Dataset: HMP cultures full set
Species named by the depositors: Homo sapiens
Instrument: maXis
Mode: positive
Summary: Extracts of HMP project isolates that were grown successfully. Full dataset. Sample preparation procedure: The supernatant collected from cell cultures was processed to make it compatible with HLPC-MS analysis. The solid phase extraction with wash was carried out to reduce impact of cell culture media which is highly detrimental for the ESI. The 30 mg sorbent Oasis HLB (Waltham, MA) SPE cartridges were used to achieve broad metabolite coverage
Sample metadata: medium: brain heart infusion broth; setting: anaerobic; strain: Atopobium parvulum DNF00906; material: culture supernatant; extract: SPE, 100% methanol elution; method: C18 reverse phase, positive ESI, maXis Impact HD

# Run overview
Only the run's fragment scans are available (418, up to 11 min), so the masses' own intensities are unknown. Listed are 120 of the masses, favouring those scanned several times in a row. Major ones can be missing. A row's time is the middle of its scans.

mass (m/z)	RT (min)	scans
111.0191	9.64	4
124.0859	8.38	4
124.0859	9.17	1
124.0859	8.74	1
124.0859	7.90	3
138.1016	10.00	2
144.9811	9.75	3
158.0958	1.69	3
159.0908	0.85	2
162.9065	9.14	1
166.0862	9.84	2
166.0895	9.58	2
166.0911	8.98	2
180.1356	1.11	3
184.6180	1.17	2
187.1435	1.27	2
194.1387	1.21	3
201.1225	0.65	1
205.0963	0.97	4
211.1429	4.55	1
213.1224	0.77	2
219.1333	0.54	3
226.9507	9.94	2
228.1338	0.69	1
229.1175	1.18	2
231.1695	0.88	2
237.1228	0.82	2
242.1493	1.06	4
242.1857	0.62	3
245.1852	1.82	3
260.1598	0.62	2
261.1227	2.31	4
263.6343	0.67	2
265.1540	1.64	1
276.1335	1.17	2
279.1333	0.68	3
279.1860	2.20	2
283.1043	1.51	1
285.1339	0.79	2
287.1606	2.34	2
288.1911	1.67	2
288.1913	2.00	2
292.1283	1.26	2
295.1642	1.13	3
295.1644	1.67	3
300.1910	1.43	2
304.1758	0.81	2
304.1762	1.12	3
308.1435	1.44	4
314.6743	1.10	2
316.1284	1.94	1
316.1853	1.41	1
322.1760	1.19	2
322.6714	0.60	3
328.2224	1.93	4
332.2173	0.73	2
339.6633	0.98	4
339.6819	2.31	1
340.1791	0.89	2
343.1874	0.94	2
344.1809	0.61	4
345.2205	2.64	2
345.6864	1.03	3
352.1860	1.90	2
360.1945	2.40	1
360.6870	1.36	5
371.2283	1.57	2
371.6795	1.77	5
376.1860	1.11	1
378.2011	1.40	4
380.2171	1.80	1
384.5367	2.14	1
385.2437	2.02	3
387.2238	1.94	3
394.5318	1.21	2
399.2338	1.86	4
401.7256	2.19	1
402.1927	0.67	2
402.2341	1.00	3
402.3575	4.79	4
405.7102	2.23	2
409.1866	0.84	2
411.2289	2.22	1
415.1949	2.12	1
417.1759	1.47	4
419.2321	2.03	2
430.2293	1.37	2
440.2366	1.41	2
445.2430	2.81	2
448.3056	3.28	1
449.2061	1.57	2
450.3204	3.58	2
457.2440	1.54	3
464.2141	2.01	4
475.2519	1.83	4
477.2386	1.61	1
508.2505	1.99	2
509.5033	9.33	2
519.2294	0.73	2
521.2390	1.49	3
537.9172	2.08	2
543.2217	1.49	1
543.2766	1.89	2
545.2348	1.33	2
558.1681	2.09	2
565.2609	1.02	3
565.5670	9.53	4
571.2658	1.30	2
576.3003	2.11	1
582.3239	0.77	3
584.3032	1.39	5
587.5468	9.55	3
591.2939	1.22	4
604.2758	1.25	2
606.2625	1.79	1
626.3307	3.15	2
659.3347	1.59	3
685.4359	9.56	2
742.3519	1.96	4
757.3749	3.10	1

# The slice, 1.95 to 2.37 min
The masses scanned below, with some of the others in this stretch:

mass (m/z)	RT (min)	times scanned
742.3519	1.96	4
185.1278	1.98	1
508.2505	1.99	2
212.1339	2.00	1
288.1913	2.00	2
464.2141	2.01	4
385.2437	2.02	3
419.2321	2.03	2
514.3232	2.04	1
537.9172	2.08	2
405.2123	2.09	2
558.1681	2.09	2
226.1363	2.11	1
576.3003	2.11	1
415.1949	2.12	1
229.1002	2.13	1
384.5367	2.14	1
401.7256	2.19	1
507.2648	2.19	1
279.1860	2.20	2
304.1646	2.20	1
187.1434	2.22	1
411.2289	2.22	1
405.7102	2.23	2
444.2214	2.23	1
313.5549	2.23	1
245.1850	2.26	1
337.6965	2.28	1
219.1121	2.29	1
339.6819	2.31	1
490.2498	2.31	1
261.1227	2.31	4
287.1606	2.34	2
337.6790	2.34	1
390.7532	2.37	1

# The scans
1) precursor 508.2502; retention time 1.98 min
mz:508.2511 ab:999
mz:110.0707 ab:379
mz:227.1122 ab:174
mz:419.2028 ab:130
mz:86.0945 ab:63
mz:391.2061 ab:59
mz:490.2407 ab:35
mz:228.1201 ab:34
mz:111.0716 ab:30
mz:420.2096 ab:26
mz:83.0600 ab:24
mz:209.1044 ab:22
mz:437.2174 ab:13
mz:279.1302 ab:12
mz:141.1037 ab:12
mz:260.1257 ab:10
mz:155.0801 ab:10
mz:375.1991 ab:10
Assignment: C22H34N7O7+; most likely C22H33N7O7 as [M+H]+. No structure assigned. Class: Polypeptides.
Candidates for C22H33N7O7 [M+H]+, with the chance of each:
CC(C)CC(NC(=O)CNC(=O)C1CCC(=O)N1)C(=O)NC(Cc1cnc[nH]1)C(=O)NC(C)C(=O)O (in silico) 0.12
CCC(C)C(NC(=O)CNC(=O)C1CCC(=O)N1)C(=O)NC(Cc1cnc[nH]1)C(=O)NC(C)C(=O)O (in silico) 0.07
other 0.81
Peaks:
83.0600 C4H7N2+
110.0707 C5H8N3+
391.2061 C18H27N6O4+
419.2028 C19H27N6O5+ (C3H7NO2 lost)
490.2407 C22H32N7O6+ (H2O lost)
508.2511 C22H34N7O7+ (precursor)

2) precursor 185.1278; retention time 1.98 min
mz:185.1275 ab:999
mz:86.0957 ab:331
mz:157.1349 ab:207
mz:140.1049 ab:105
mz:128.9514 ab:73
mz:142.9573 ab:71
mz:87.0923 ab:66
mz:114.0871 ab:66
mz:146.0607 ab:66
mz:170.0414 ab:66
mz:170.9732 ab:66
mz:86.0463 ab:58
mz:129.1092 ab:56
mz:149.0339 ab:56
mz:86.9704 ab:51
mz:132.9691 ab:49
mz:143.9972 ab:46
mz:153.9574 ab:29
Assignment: C9H17N2O2+; most likely C9H16N2O2 as [M+H]+. No structure assigned.

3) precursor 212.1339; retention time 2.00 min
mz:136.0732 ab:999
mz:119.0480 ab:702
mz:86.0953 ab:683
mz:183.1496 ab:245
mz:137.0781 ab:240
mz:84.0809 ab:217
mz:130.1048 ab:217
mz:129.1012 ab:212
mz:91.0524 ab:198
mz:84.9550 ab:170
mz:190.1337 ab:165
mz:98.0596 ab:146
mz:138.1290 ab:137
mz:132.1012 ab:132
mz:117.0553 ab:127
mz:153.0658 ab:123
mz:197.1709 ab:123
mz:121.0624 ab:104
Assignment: By mass alone: 86.0953 C5H12N+.

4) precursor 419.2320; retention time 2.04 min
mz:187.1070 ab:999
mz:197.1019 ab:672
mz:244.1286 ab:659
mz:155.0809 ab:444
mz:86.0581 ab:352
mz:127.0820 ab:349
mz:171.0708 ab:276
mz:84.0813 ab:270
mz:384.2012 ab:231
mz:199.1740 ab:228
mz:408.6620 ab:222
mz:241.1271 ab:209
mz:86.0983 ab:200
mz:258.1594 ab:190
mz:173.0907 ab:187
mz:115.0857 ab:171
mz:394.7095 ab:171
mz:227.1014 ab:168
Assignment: By mass alone: 115.0857 C5H11N2O+, 84.0813 C5H10N+.

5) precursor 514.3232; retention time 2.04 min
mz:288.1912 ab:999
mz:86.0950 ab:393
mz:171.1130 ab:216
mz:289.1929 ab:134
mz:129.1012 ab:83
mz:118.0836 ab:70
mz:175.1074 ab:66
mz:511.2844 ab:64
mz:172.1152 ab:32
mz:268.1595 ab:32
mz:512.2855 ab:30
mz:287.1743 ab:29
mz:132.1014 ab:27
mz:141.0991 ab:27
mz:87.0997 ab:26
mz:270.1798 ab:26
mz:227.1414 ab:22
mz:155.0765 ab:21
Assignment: Best ion formula, uncertain: C24H44N5O7+. This spectrum alone may not be enough to confirm it.
Peaks:
86.0950 C5H12N+
129.1012 C6H13N2O+
171.1130 C8H15N2O2+
175.1074 C7H15N2O3+
288.1912 C13H26N3O4+

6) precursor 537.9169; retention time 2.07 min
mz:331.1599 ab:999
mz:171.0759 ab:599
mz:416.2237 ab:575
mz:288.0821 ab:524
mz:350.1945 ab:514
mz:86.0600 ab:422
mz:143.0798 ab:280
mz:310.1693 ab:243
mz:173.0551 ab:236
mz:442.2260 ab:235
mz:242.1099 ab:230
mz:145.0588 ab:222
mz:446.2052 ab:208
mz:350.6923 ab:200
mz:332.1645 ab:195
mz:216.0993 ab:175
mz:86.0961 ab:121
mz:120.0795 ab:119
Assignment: By mass alone: 86.0961 C5H12N+, 86.0600 C4H8NO+.

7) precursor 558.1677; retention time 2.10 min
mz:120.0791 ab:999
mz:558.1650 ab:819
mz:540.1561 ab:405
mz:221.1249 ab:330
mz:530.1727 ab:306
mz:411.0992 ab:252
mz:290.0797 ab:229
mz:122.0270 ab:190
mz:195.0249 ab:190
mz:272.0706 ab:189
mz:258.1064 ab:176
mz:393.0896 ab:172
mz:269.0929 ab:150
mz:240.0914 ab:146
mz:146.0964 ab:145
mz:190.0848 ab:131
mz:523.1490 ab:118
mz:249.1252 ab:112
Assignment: C22H32N5O8S2+; most likely C22H31N5O8S2 as [M+H]+. No structure assigned.
Peaks:
122.0270 C3H8NO2S+
146.0964 C10H12N+
190.0848 C11H12NO2+
530.1727 C21H32N5O7S2+ (CO lost)
540.1561 C22H30N5O7S2+ (H2O lost)
558.1650 C22H32N5O8S2+ (precursor)

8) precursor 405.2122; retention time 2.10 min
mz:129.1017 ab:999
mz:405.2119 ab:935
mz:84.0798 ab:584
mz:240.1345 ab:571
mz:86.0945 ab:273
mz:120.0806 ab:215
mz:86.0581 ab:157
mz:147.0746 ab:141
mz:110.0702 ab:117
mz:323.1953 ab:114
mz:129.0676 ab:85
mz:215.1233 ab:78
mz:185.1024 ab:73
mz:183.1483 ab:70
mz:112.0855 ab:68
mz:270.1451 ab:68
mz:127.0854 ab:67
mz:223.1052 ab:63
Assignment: Best ion formula, uncertain: C20H29N4O5+. A better scan would help confirm this.
Peaks:
84.0798 C5H10N+
110.0702 C5H8N3+
112.0855 C5H10N3+
127.0854 C6H11N2O+
129.1017 C6H13N2O+
183.1483 C10H19N2O+
185.1024 C7H13N4O2+
240.1345 C11H18N3O3+
270.1451 C12H20N3O4+
323.1953 C17H27N2O4+ (C3H2N2O lost)
405.2119 C20H29N4O5+ (precursor)

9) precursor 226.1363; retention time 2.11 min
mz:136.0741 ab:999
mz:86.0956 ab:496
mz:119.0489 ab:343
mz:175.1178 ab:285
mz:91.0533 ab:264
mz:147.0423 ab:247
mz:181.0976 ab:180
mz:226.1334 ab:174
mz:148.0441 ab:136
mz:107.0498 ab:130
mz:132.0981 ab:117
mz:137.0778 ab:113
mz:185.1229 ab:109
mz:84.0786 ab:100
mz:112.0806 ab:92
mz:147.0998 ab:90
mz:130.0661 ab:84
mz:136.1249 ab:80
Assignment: By mass alone: 86.0956 C5H12N+.

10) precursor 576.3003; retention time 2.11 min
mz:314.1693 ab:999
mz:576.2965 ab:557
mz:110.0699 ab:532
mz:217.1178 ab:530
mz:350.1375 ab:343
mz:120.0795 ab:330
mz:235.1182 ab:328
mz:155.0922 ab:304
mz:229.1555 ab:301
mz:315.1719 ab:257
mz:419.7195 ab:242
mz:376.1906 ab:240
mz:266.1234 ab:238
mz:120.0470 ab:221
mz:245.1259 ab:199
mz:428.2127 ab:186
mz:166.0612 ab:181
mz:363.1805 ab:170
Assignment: Best ion formula, uncertain: C28H42N5O8+. A better scan would help confirm this.
Peaks:
110.0699 C5H8N3+
155.0922 C6H11N4O+
166.0612 C7H8N3O2+
217.1178 C9H17N2O4+
229.1555 C11H21N2O3+
314.1693 C14H24N3O5+
350.1375 C18H22O7+•
363.1805 C20H27O6+
428.2127 C18H30N5O7+
576.2965 C28H42N5O8+ (precursor)

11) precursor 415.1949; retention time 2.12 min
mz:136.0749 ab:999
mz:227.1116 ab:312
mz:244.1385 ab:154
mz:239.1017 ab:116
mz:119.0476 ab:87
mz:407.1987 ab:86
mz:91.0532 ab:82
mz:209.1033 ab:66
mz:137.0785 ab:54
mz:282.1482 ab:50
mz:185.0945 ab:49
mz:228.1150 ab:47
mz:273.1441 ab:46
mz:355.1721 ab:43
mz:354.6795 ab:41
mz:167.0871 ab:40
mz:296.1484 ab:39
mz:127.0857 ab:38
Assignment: Best ion formula, uncertain: C21H27N4O5+. A better scan would help confirm this.
Peaks:
91.0532 C7H7+
136.0749 C8H10NO+
185.0945 C13H13O+
209.1033 C9H13N4O2+
227.1116 C9H15N4O3+
239.1017 C11H15N2O4+
273.1441 C12H21N2O5+
282.1482 C18H20NO2+

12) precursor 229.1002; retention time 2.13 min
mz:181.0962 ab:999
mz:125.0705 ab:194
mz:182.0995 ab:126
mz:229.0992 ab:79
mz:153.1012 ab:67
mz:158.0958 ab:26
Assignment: [M+H]+ of C10H16N2O2S; a weak lead is cyclo(methionylpropyl), CSCCC1NC(=O)C2CCCN2C1=O or something close to it.
Peaks:
125.0705 C6H9N2O+
153.1012 C8H13N2O+ (C2H4OS lost)
181.0962 C9H13N2O2+ (CH4S lost)
229.0992 C10H17N2O2S+ (precursor)

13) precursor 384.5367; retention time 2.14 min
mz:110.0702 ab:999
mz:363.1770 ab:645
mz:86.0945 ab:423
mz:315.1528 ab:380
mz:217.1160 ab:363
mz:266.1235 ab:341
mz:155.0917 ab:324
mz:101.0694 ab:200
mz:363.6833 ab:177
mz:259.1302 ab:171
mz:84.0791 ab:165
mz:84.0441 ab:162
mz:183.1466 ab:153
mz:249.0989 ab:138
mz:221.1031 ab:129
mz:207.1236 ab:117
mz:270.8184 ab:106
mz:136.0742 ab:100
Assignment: By mass alone: 101.0694 C4H9N2O+, 84.0441 C4H6NO+.

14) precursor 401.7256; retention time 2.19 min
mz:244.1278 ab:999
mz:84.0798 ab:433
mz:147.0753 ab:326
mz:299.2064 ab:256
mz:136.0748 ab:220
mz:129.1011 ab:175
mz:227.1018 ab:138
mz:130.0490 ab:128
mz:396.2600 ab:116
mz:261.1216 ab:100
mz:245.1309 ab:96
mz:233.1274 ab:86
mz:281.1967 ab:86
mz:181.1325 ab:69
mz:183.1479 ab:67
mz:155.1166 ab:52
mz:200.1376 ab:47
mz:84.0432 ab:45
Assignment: By mass alone: 147.0753 C5H11N2O3+, 130.0490 C5H8NO3+, 84.0798 C5H10N+.

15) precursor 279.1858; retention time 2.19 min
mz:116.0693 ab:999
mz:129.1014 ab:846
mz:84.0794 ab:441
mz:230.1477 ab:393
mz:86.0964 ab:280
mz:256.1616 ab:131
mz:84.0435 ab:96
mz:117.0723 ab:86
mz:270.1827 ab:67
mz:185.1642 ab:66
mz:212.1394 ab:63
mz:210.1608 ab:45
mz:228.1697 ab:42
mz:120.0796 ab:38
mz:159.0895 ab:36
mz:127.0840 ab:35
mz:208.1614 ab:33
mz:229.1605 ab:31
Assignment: Best ion formula, uncertain: C19H23N2+. A better scan would help confirm this. Much of the strong signal is not assigned to this ion.

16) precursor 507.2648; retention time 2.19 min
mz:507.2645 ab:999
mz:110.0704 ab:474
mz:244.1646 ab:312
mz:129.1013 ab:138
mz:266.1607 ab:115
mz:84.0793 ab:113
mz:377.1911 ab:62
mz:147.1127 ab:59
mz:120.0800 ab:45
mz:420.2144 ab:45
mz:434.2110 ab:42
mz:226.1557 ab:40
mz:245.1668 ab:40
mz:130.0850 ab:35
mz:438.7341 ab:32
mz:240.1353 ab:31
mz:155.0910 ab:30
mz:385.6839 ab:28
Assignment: By mass alone: 84.0793 C5H10N+.

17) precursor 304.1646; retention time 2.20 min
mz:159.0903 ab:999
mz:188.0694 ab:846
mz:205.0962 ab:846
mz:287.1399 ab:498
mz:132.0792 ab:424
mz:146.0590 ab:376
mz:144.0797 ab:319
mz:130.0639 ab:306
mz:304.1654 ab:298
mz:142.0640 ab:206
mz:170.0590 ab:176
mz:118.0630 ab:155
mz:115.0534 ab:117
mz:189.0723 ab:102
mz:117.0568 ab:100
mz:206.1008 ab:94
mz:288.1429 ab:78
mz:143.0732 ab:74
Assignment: [M+H]+ of C16H21N3O3; a weak lead is tryptophylvaline, CC(C)C(NC(=O)C(N)Cc1c[nH]c2ccccc12)C(=O)O or something close to it. Class: Carboxylic acids and derivatives.
Peaks:
115.0534 C9H7+
117.0568 C8H7N+•
130.0639 C9H8N+
132.0792 C9H10N+
142.0640 C10H8N+
144.0797 C10H10N+
146.0590 C9H8NO+
159.0903 C10H11N2+
170.0590 C11H8NO+
188.0694 C11H10NO2+
205.0962 C11H13N2O2+ (C5H9NO lost)
287.1399 C16H19N2O3+ (NH3 lost)
304.1654 C16H22N3O3+ (precursor)

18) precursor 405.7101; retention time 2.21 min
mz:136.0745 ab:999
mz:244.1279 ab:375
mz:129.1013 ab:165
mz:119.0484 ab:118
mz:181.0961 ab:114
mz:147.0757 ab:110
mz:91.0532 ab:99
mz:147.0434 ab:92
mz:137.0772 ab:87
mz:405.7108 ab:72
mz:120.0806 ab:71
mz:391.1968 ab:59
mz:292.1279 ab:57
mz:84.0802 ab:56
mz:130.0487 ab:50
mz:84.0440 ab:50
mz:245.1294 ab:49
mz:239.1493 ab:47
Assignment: By mass alone: 147.0757 C5H11N2O3+, 84.0802 C5H10N+.

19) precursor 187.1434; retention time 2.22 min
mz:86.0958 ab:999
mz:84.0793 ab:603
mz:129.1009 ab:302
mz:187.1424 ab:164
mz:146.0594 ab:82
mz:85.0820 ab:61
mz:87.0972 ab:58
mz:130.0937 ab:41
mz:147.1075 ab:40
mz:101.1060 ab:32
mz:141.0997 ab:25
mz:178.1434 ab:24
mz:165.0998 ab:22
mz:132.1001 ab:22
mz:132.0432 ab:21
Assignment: C9H19N2O2+; most likely C9H18N2O2 as [M+H]+. No structure assigned. Class: Carboxylic acids and derivatives.
Peaks:
84.0793 C5H10N+
86.0958 C5H12N+
129.1009 C6H13N2O+ (C3H6O lost)
187.1424 C9H19N2O2+ (precursor)

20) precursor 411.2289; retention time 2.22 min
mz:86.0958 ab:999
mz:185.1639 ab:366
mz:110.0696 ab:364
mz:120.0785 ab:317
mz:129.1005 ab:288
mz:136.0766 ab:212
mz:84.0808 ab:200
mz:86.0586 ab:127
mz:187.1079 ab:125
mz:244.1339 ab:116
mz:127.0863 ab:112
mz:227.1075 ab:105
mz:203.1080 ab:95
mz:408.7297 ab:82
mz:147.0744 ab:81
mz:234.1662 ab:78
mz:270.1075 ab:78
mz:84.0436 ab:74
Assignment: By mass alone: 86.0958 C5H12N+, 86.0586 C4H8NO+, 84.0808 C5H10N+.

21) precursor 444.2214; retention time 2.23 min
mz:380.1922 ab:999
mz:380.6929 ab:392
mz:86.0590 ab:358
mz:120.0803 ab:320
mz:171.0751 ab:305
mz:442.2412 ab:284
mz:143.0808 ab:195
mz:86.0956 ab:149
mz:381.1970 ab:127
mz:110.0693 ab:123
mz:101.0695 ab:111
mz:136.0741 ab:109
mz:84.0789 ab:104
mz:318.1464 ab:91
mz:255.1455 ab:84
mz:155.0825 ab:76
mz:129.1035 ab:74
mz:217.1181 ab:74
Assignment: By mass alone: 101.0695 C4H9N2O+, 86.0956 C5H12N+, 86.0590 C4H8NO+.

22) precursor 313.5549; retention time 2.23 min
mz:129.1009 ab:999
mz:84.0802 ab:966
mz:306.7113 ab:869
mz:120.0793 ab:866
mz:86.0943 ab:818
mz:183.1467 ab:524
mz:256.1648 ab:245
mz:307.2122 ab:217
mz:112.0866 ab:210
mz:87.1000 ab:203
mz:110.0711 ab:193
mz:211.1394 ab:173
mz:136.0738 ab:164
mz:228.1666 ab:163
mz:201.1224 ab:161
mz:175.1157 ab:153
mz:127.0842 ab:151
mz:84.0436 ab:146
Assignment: By mass alone: 84.0802 C5H10N+.

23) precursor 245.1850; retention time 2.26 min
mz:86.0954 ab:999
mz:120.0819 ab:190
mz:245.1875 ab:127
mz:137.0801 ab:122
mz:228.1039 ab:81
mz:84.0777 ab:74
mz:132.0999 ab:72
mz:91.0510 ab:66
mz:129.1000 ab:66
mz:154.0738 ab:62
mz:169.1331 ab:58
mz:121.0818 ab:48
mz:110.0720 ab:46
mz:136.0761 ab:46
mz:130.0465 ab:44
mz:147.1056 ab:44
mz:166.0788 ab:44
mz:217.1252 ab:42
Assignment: C12H25N2O3+; most likely C12H24N2O3 as [M+H]+. No structure assigned. Class: Carboxylic acids and derivatives.
Candidates for C12H24N2O3 [M+H]+, with the chance of each:
Leucylleucine, CC(C)CC(N)C(=O)NC(CC(C)C)C(=O)O 0.10
H-Leu-Ile-OH, CCC(C)C(NC(=O)C(N)CC(C)C)C(=O)O 0.05
other 0.85
Peaks:
86.0954 C5H12N+
91.0510 C2H7N2O2+
169.1331 C9H17N2O+ (C3H8O2 lost)
245.1875 C12H25N2O3+ (precursor)

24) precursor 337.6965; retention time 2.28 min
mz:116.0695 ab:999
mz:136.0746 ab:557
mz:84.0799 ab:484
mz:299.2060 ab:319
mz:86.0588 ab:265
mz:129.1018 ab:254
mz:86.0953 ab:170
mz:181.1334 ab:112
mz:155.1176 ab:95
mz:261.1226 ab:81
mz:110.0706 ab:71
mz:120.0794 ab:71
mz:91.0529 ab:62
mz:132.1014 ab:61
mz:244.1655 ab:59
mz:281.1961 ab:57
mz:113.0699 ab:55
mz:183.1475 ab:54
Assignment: By mass alone: 116.0695 C5H10NO2+, 86.0953 C5H12N+, 86.0588 C4H8NO+, 84.0799 C5H10N+.

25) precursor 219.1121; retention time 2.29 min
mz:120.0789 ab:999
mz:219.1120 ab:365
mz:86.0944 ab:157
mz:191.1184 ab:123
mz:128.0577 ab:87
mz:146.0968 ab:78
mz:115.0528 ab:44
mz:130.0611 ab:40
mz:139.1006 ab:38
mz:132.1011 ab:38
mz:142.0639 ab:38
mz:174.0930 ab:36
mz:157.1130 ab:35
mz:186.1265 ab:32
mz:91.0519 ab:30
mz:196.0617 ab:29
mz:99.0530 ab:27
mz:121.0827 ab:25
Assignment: Composition C12H15N2O2+; not identified further. A better scan would help confirm this. Much of the strong signal is not assigned to this ion.

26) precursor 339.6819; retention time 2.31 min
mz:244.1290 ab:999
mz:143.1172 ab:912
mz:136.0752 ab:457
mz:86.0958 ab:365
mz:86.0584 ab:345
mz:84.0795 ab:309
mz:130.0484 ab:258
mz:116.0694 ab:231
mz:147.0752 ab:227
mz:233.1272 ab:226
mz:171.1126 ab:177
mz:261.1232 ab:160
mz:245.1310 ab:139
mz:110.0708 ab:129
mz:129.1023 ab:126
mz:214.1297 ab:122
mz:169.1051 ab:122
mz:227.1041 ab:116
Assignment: By mass alone: 116.0694 C5H10NO2+, 86.0958 C5H12N+, 84.0795 C5H10N+.

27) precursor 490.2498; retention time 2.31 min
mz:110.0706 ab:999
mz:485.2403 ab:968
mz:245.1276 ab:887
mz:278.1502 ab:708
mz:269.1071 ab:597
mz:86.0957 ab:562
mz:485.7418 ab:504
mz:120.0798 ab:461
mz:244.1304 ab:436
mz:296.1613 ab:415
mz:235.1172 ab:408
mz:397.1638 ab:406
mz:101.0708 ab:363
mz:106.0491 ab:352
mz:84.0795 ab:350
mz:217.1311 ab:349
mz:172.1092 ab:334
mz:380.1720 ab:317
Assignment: By mass alone: 106.0491 C3H8NO3+, 101.0708 C4H9N2O+, 86.0957 C5H12N+, 84.0795 C5H10N+.

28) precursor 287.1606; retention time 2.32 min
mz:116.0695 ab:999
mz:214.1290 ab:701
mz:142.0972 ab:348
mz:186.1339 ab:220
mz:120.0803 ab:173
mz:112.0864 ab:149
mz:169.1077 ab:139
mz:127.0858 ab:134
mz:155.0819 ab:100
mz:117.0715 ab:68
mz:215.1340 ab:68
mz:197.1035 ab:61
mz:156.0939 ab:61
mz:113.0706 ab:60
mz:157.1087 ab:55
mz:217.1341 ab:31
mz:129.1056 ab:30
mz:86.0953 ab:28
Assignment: By mass alone: 116.0695 C5H10NO2+, 113.0706 C5H9N2O+. Candidate ion formulas, none certain: C13H23N2O5+ 0.22.

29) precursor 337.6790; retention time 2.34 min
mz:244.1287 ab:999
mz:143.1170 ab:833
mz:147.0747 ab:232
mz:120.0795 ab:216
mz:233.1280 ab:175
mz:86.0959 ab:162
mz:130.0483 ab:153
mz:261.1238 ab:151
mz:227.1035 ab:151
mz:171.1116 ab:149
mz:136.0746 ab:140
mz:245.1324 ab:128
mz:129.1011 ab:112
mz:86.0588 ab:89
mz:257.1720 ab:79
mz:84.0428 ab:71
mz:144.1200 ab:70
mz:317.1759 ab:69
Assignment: By mass alone: 86.0959 C5H12N+, 86.0588 C4H8NO+.

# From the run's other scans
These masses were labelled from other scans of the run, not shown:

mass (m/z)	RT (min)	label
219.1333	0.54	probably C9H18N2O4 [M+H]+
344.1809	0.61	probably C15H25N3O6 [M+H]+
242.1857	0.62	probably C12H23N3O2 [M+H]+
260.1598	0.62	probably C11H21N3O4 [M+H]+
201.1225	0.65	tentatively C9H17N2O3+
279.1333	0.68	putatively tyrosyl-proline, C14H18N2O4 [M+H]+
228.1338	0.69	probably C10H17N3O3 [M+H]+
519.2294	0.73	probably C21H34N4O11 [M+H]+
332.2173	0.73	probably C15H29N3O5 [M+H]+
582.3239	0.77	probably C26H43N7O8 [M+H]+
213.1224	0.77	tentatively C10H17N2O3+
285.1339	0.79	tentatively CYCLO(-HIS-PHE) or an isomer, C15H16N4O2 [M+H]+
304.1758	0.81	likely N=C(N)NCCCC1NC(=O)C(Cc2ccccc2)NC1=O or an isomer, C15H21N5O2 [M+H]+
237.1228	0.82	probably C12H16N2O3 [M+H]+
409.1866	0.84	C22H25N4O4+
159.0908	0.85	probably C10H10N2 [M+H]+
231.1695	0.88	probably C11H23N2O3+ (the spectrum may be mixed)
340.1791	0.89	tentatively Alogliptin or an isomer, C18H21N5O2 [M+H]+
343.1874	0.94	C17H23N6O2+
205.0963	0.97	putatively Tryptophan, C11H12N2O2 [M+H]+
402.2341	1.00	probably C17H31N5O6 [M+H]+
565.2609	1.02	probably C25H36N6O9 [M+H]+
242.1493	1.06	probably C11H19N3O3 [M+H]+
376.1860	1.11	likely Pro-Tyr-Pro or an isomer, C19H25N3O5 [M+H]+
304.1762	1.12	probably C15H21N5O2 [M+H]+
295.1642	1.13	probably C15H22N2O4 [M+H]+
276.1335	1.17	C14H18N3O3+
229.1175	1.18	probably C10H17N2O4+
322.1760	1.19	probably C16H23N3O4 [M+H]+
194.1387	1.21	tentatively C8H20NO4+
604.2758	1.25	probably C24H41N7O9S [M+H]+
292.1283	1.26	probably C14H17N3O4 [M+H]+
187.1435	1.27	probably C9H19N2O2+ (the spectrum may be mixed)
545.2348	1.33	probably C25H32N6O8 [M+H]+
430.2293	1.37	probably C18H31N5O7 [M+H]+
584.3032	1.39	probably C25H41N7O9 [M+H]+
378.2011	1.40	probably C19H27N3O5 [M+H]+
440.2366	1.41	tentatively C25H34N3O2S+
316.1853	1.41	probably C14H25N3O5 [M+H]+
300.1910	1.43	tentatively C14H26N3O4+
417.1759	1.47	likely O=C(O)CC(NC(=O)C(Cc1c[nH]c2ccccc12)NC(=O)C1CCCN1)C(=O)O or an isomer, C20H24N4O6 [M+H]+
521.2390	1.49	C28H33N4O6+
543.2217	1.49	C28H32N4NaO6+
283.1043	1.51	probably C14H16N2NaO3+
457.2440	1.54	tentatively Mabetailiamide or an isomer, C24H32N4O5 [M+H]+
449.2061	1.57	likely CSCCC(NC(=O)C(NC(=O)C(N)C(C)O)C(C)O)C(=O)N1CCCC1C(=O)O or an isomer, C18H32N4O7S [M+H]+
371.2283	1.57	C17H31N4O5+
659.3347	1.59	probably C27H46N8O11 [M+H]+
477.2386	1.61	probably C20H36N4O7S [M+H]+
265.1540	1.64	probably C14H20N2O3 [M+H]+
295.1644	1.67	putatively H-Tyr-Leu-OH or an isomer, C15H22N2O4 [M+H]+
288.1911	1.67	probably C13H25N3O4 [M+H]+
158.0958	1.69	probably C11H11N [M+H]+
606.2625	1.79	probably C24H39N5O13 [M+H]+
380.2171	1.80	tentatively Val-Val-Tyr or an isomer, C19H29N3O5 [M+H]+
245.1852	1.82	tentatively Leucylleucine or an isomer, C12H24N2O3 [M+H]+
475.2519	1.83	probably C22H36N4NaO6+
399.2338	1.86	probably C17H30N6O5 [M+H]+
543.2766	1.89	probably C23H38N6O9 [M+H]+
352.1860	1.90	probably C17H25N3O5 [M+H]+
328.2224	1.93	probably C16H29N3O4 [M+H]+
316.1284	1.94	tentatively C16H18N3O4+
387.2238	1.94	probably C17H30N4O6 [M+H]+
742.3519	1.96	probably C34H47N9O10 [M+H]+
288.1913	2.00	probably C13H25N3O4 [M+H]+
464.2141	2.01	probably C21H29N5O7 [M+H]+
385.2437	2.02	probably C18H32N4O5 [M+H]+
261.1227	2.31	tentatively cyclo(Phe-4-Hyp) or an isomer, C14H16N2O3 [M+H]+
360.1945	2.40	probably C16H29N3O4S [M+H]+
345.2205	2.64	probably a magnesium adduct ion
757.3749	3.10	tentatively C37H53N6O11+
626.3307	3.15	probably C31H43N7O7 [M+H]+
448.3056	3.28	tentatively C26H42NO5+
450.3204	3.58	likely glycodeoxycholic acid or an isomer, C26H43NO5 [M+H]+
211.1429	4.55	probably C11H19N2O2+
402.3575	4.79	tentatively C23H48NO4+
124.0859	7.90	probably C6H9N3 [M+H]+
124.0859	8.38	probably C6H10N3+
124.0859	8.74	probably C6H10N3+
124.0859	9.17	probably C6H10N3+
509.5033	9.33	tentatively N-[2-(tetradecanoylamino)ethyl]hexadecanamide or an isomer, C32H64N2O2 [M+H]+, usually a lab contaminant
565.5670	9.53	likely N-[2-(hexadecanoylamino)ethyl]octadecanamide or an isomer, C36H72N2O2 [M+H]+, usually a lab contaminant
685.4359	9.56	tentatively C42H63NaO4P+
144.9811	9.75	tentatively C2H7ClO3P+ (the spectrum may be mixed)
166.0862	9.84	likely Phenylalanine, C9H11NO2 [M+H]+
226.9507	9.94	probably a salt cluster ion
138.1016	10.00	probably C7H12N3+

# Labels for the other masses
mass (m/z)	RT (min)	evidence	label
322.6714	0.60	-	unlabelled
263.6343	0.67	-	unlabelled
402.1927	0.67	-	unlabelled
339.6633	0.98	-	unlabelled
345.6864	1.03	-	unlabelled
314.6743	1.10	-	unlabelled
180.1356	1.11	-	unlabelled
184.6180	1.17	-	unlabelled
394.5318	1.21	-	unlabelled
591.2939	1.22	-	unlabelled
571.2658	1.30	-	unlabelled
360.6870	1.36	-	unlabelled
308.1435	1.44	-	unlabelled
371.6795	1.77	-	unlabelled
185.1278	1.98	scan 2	probably C9H16N2O2 [M+H]+
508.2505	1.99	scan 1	probably C22H33N7O7 [M+H]+
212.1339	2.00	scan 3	unlabelled
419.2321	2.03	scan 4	unlabelled
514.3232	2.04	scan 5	tentatively C24H44N5O7+
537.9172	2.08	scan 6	unlabelled
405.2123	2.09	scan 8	tentatively C20H29N4O5+
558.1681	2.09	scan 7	probably C22H31N5O8S2 [M+H]+
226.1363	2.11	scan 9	unlabelled
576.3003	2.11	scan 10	tentatively C28H42N5O8+
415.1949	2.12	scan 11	tentatively C21H27N4O5+
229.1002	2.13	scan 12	tentatively cyclo(methionylpropyl) or an isomer, C10H16N2O2S [M+H]+
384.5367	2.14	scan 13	unlabelled
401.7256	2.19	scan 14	unlabelled
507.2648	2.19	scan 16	unlabelled
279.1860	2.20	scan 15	tentatively C19H23N2+ (the spectrum may be mixed)
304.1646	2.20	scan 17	tentatively tryptophylvaline or an isomer, C16H21N3O3 [M+H]+
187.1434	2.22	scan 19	probably C9H18N2O2 [M+H]+
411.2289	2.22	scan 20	unlabelled
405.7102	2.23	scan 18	unlabelled
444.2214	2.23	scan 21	unlabelled
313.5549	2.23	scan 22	unlabelled
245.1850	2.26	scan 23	probably C12H24N2O3 [M+H]+
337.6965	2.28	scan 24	unlabelled
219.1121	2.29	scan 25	probably C12H15N2O2+ (the spectrum may be mixed)
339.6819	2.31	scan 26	unlabelled
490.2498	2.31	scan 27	unlabelled
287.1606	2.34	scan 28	unlabelled
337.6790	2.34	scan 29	unlabelled
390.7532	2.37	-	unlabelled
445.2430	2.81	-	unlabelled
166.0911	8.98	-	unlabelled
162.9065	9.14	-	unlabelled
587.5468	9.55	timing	probably [M+Na]+ of the molecule that gives 565.5670 (likely N-[2-(hexadecanoylamino)ethyl]octadecanamide or an isomer), usually a lab contaminant
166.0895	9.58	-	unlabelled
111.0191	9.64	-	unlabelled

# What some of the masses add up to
- At 9.53 min, 2 masses probably come from one molecule, likely N-[2-(hexadecanoylamino)ethyl]octadecanamide or an isomer (C36H72N2O2), usually a lab contaminant: 565.5670 [M+H]+ and 587.5468 [M+Na]+.